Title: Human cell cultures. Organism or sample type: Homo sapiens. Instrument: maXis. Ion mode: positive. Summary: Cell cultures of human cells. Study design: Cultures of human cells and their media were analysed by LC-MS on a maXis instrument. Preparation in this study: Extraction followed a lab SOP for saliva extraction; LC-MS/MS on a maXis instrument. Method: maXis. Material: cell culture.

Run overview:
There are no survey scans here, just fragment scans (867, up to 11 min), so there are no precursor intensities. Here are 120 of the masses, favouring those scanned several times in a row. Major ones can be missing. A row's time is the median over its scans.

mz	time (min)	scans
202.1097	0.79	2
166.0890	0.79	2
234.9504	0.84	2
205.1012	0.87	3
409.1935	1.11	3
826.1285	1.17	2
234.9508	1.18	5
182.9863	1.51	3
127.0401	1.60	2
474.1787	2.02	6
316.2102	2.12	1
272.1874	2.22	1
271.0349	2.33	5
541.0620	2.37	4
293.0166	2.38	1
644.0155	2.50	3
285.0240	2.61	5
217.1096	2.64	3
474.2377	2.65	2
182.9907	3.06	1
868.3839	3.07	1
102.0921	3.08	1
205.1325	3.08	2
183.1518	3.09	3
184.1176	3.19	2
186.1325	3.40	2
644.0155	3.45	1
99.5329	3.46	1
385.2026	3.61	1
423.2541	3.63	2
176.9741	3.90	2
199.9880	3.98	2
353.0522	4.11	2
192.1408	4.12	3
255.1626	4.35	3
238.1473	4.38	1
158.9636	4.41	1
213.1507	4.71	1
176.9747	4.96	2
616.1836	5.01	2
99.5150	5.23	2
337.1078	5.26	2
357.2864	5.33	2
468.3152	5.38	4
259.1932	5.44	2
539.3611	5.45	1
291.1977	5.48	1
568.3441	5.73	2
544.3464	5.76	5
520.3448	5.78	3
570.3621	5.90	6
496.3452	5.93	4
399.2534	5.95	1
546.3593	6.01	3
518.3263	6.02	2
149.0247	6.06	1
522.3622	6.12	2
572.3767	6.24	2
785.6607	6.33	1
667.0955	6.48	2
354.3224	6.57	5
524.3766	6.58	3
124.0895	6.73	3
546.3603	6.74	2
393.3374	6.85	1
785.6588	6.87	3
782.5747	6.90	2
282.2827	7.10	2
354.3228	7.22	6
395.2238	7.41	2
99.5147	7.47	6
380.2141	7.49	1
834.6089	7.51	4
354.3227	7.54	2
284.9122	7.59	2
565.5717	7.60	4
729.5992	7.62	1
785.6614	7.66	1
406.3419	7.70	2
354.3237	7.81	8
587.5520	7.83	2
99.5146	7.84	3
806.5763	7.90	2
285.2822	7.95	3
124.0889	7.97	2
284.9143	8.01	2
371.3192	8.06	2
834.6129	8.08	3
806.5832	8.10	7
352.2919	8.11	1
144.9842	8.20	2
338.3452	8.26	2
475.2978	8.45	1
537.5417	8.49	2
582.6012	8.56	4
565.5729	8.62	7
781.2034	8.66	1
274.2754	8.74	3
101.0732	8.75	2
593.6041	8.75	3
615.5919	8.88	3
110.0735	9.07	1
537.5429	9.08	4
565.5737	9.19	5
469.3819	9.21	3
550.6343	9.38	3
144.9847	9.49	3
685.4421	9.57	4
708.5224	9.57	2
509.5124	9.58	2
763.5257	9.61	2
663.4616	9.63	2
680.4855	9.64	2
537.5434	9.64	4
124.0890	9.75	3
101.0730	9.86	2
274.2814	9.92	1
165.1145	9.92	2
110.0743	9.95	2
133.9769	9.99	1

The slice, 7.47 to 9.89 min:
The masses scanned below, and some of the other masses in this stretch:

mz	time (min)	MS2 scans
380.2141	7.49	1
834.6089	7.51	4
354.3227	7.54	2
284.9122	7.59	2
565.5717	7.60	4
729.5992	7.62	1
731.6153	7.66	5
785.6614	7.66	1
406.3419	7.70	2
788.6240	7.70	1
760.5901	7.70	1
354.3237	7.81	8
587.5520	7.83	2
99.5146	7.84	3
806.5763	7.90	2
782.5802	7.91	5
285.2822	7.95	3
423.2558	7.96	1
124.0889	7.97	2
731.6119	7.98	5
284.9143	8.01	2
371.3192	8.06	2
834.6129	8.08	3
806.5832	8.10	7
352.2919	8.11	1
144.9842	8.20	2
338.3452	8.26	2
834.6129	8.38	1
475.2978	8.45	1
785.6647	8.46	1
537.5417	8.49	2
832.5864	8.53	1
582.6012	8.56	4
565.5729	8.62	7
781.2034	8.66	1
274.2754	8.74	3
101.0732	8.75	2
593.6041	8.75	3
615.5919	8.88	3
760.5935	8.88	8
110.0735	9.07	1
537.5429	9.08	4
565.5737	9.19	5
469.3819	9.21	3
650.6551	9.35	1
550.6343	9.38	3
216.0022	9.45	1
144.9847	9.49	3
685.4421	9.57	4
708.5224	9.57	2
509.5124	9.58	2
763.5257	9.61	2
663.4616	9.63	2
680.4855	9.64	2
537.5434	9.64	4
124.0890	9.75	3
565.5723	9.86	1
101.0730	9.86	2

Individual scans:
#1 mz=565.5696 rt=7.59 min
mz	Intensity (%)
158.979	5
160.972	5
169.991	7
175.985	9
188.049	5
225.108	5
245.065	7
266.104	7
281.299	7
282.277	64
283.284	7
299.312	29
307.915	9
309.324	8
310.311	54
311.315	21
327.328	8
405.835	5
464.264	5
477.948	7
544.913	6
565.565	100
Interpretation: Tentatively N-[2-(hexadecanoylamino)ethyl]octadecanamide, CCCCCCCCCCCCCCCCCC(=O)NCCNC(=O)CCCCCCCCCCCCCCC or a related isomer (C36H72N2O2, [M+H]+). This scan alone may not settle the call.
Assigned peaks:
- 565.565 C36H73N2O2+ (precursor)
- 327.328 C21H43O2+
- 310.311 C20H40NO+
- 309.324 C20H41N2+
- 282.277 C18H36NO+
- 281.299 C18H37N2+

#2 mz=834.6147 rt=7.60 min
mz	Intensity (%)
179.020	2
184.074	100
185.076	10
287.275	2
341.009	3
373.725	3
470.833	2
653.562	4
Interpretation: Tentatively the lipid PC 40:6 (C48H84NO8P, [M+H]+).
Assigned peaks:
- 184.074 C5H15NO4P+

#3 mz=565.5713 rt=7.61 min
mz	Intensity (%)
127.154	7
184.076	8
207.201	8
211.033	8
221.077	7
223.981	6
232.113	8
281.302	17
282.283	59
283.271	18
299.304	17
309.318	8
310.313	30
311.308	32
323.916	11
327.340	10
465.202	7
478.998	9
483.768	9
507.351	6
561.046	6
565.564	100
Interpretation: Tentatively N-[2-(hexadecanoylamino)ethyl]octadecanamide, CCCCCCCCCCCCCCCCCC(=O)NCCNC(=O)CCCCCCCCCCCCCCC or a related isomer (C36H72N2O2, [M+H]+). This scan alone may not settle the call.
Assigned peaks:
- 565.564 C36H73N2O2+ (precursor)
- 327.340 C20H43N2O+
- 311.308 C19H39N2O+
- 310.313 C20H40NO+
- 309.318 C21H41O+
- 299.304 C18H39N2O+
- 282.283 C18H36NO+

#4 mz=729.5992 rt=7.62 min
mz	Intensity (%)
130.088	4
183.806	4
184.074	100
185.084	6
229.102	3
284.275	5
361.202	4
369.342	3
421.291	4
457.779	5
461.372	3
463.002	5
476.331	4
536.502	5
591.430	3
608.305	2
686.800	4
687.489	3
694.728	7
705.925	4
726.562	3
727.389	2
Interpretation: [M+H]+ of SM 36:2;O2, C41H81N2O6P (rule-based lipid annotation). Only the total of carbons and double bonds is known.
Assigned peaks:
- 184.074 C5H15NO4P+

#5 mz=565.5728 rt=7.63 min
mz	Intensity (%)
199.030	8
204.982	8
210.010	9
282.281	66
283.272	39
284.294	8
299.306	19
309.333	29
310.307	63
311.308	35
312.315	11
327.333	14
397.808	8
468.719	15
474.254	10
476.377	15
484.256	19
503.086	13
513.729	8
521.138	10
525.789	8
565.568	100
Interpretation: Ion formula probably C36H73N2O2+.

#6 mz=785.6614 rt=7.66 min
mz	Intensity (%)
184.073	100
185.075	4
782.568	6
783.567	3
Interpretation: Level 3: SM 40:2;O2 | C45H89N2O6P | [M+H]+.
Assigned peaks:
- 184.073 C5H15NO4P+

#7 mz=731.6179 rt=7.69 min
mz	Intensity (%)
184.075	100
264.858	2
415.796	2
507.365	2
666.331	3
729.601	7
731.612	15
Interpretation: Ion formula probably C41H84N2O6P+. Likely class: Sphingolipids. This scan alone may not settle the call.

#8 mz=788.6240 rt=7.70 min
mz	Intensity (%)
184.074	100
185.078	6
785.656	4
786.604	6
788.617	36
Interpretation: Ion C44H87NO8P+, likely [M+H]+ of C44H86NO8P; structure open. Likely class: Glycerophospholipids.
Assigned peaks:
- 788.617 C44H87NO8P+ (precursor)
- 184.074 C5H15NO4P+

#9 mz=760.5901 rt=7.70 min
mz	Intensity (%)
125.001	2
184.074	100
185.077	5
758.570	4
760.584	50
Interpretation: Ion C42H83NO8P+, likely [M+H]+ of C42H82NO8P; structure open. Likely class: Glycerophospholipids.

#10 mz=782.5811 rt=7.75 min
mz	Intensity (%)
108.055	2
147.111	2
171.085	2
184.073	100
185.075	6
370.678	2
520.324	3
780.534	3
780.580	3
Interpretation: Ion formula probably C42H82NNaO8P+. This ion alone may not settle the call.

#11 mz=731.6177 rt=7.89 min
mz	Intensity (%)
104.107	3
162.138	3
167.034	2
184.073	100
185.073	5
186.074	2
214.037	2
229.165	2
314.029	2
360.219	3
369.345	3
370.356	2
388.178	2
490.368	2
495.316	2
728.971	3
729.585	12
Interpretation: Ion formula probably C41H84N2O6P+. Likely class: Sphingolipids. This scan alone may not settle the call.
Assigned peaks:
- 184.073 C5H15NO4P+

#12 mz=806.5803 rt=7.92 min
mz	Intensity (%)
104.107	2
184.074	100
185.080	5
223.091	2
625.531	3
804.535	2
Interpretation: Ion formula probably C46H81NO8P+. Likely class: Glycerophospholipids.
Assigned peaks:
- 184.074 C5H15NO4P+

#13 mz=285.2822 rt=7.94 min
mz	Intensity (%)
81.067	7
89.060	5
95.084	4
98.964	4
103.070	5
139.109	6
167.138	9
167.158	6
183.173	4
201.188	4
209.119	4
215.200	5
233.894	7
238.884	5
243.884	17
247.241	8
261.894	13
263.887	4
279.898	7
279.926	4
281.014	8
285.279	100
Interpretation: No formula scored well. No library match.

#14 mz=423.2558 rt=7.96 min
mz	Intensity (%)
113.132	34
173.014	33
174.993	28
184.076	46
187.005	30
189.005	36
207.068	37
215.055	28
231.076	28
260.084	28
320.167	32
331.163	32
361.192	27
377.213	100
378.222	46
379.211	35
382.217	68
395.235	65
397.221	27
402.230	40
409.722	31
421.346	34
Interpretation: Losses from the precursor: C2H6O to 377.213. No formula scored well. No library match.

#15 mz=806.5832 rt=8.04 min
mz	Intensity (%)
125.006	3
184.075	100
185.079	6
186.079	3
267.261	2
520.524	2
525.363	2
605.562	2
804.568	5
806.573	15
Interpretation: Ion C46H81NO8P+, likely [M+H]+ of C46H80NO8P; structure open. Likely class: Glycerophospholipids. This scan alone may not settle the call.

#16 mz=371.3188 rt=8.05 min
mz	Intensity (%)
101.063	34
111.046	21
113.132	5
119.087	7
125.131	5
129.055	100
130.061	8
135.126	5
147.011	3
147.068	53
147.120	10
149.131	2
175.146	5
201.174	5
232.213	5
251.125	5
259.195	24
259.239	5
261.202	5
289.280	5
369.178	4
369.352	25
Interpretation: Ion formula C22H43O4+; adduct and structure open. This scan alone may not settle the call. Much of the strong signal is not assigned to this ion.

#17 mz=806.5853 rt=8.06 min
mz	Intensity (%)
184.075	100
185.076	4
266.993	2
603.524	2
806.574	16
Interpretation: Ion formula probably C45H86KNO6P+. This ion alone may not settle the call.

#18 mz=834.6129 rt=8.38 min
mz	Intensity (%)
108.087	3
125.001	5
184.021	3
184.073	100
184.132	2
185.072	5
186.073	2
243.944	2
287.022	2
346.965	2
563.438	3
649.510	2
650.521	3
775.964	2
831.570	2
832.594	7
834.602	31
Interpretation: [M+H]+ of PC 40:6, C48H84NO8P.
Assigned peaks:
- 834.602 C48H85NO8P+ (precursor)
- 184.073 C5H15NO4P+
- 125.001 C2H6O4P+

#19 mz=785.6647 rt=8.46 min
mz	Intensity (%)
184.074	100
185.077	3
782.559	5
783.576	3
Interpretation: [M+H]+ of SM 40:2;O2, C45H89N2O6P.
Assigned peaks:
- 184.074 C5H15NO4P+

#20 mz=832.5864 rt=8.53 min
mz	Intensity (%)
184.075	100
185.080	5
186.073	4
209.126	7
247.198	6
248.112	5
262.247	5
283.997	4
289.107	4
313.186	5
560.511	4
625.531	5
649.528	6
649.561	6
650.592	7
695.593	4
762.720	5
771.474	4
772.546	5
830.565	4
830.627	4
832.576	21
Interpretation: Ion formula C46H84NNaO8P+; adduct and structure open. Likely class: Glycerophospholipids. This ion alone may not settle the call.

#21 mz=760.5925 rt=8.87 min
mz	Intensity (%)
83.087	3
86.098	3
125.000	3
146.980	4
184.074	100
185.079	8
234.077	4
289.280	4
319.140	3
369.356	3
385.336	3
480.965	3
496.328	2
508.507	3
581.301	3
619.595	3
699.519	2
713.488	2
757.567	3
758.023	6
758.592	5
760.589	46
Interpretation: [M+H]+ of PC 34:1, C42H82NO8P.
Assigned peaks:
- 760.589 C42H83NO8P+ (precursor)
- 184.074 C5H15NO4P+

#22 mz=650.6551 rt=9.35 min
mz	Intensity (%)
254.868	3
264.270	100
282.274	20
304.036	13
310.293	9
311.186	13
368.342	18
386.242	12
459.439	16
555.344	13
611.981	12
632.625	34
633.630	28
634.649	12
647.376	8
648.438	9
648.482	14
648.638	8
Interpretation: Tentatively the lipid Cer 42:1;O2 (C42H83NO3, [M+H]+).

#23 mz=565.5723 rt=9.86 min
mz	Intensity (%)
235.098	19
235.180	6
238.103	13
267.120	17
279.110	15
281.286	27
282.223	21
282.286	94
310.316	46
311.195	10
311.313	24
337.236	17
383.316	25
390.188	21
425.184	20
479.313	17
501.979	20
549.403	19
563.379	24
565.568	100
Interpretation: Ion formula C36H73N2O2+; adduct and structure open. This scan alone may not settle the call. Much of the strong signal is not assigned to this ion.

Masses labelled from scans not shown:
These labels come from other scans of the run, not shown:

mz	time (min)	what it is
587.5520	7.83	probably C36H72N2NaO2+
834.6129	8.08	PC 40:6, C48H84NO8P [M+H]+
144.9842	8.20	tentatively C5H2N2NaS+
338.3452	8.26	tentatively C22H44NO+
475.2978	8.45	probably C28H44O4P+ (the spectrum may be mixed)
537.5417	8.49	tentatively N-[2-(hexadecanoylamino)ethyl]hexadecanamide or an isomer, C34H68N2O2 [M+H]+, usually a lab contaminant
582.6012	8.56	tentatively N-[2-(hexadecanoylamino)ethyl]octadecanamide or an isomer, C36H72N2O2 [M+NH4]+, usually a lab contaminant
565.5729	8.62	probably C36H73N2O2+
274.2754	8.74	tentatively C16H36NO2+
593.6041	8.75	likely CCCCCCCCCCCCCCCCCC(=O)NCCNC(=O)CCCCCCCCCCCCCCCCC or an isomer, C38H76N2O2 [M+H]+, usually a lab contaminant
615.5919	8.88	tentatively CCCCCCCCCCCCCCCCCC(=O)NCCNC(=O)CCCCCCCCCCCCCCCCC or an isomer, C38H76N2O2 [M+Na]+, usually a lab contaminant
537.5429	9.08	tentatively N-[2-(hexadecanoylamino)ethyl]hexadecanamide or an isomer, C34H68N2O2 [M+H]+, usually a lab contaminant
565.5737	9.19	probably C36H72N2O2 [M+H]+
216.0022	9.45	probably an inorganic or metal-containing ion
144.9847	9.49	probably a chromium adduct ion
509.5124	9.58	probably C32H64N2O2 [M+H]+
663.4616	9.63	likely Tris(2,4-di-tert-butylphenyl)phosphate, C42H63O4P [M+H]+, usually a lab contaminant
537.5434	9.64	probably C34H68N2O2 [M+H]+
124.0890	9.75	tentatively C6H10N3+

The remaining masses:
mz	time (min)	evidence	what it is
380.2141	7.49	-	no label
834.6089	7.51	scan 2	tentatively PC 40:6, C48H84NO8P [M+H]+
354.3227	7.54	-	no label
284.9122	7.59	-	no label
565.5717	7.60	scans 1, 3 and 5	tentatively N-[2-(hexadecanoylamino)ethyl]octadecanamide or an isomer, C36H72N2O2 [M+H]+, usually a lab contaminant
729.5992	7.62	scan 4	SM 36:2;O2, C41H81N2O6P [M+H]+
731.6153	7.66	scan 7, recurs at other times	tentatively C41H84N2O6P+ (perhaps background, or a peak's tail)
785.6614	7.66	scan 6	SM 40:2;O2, C45H89N2O6P [M+H]+
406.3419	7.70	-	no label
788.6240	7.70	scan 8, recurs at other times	probably C44H86NO8P [M+H]+ (perhaps background, or a peak's tail)
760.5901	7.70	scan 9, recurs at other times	probably C42H82NO8P [M+H]+ (perhaps background, or a peak's tail)
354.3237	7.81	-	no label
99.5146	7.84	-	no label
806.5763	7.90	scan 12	tentatively C46H81NO8P+
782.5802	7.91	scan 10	tentatively C42H82NNaO8P+
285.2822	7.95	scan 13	no label
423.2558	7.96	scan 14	no label
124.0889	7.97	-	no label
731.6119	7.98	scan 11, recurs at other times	tentatively C41H84N2O6P+ (perhaps background, or a peak's tail)
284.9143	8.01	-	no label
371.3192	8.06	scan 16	probably C22H43O4+ (the spectrum may be mixed)
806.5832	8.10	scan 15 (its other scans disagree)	probably C46H80NO8P [M+H]+
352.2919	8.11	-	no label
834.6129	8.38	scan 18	PC 40:6, C48H84NO8P [M+H]+
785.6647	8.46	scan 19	SM 40:2;O2, C45H89N2O6P [M+H]+
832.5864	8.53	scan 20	probably C46H84NNaO8P+
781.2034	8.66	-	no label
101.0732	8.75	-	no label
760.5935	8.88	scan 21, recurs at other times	PC 34:1, C42H82NO8P [M+H]+ (perhaps background, or a peak's tail)
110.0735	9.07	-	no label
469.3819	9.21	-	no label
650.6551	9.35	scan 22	tentatively Cer 42:1;O2, C42H83NO3 [M+H]+
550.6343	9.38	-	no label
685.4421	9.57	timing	probably [M+Na]+ of the molecule that gives 663.4616 (likely Tris(2,4-di-tert-butylphenyl)phosphate), usually a lab contaminant
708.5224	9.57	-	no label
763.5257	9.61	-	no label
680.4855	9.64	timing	probably [M+NH4]+ of the molecule that gives 663.4616 (likely Tris(2,4-di-tert-butylphenyl)phosphate), usually a lab contaminant
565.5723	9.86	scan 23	probably C36H73N2O2+ (the spectrum may be mixed)
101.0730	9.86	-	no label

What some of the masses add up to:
- At 9.63 min, 3 masses probably come from one molecule, likely Tris(2,4-di-tert-butylphenyl)phosphate (C42H63O4P), usually a lab contaminant: 663.4616 [M+H]+, 685.4421 [M+Na]+ and 680.4855 [M+NH4]+.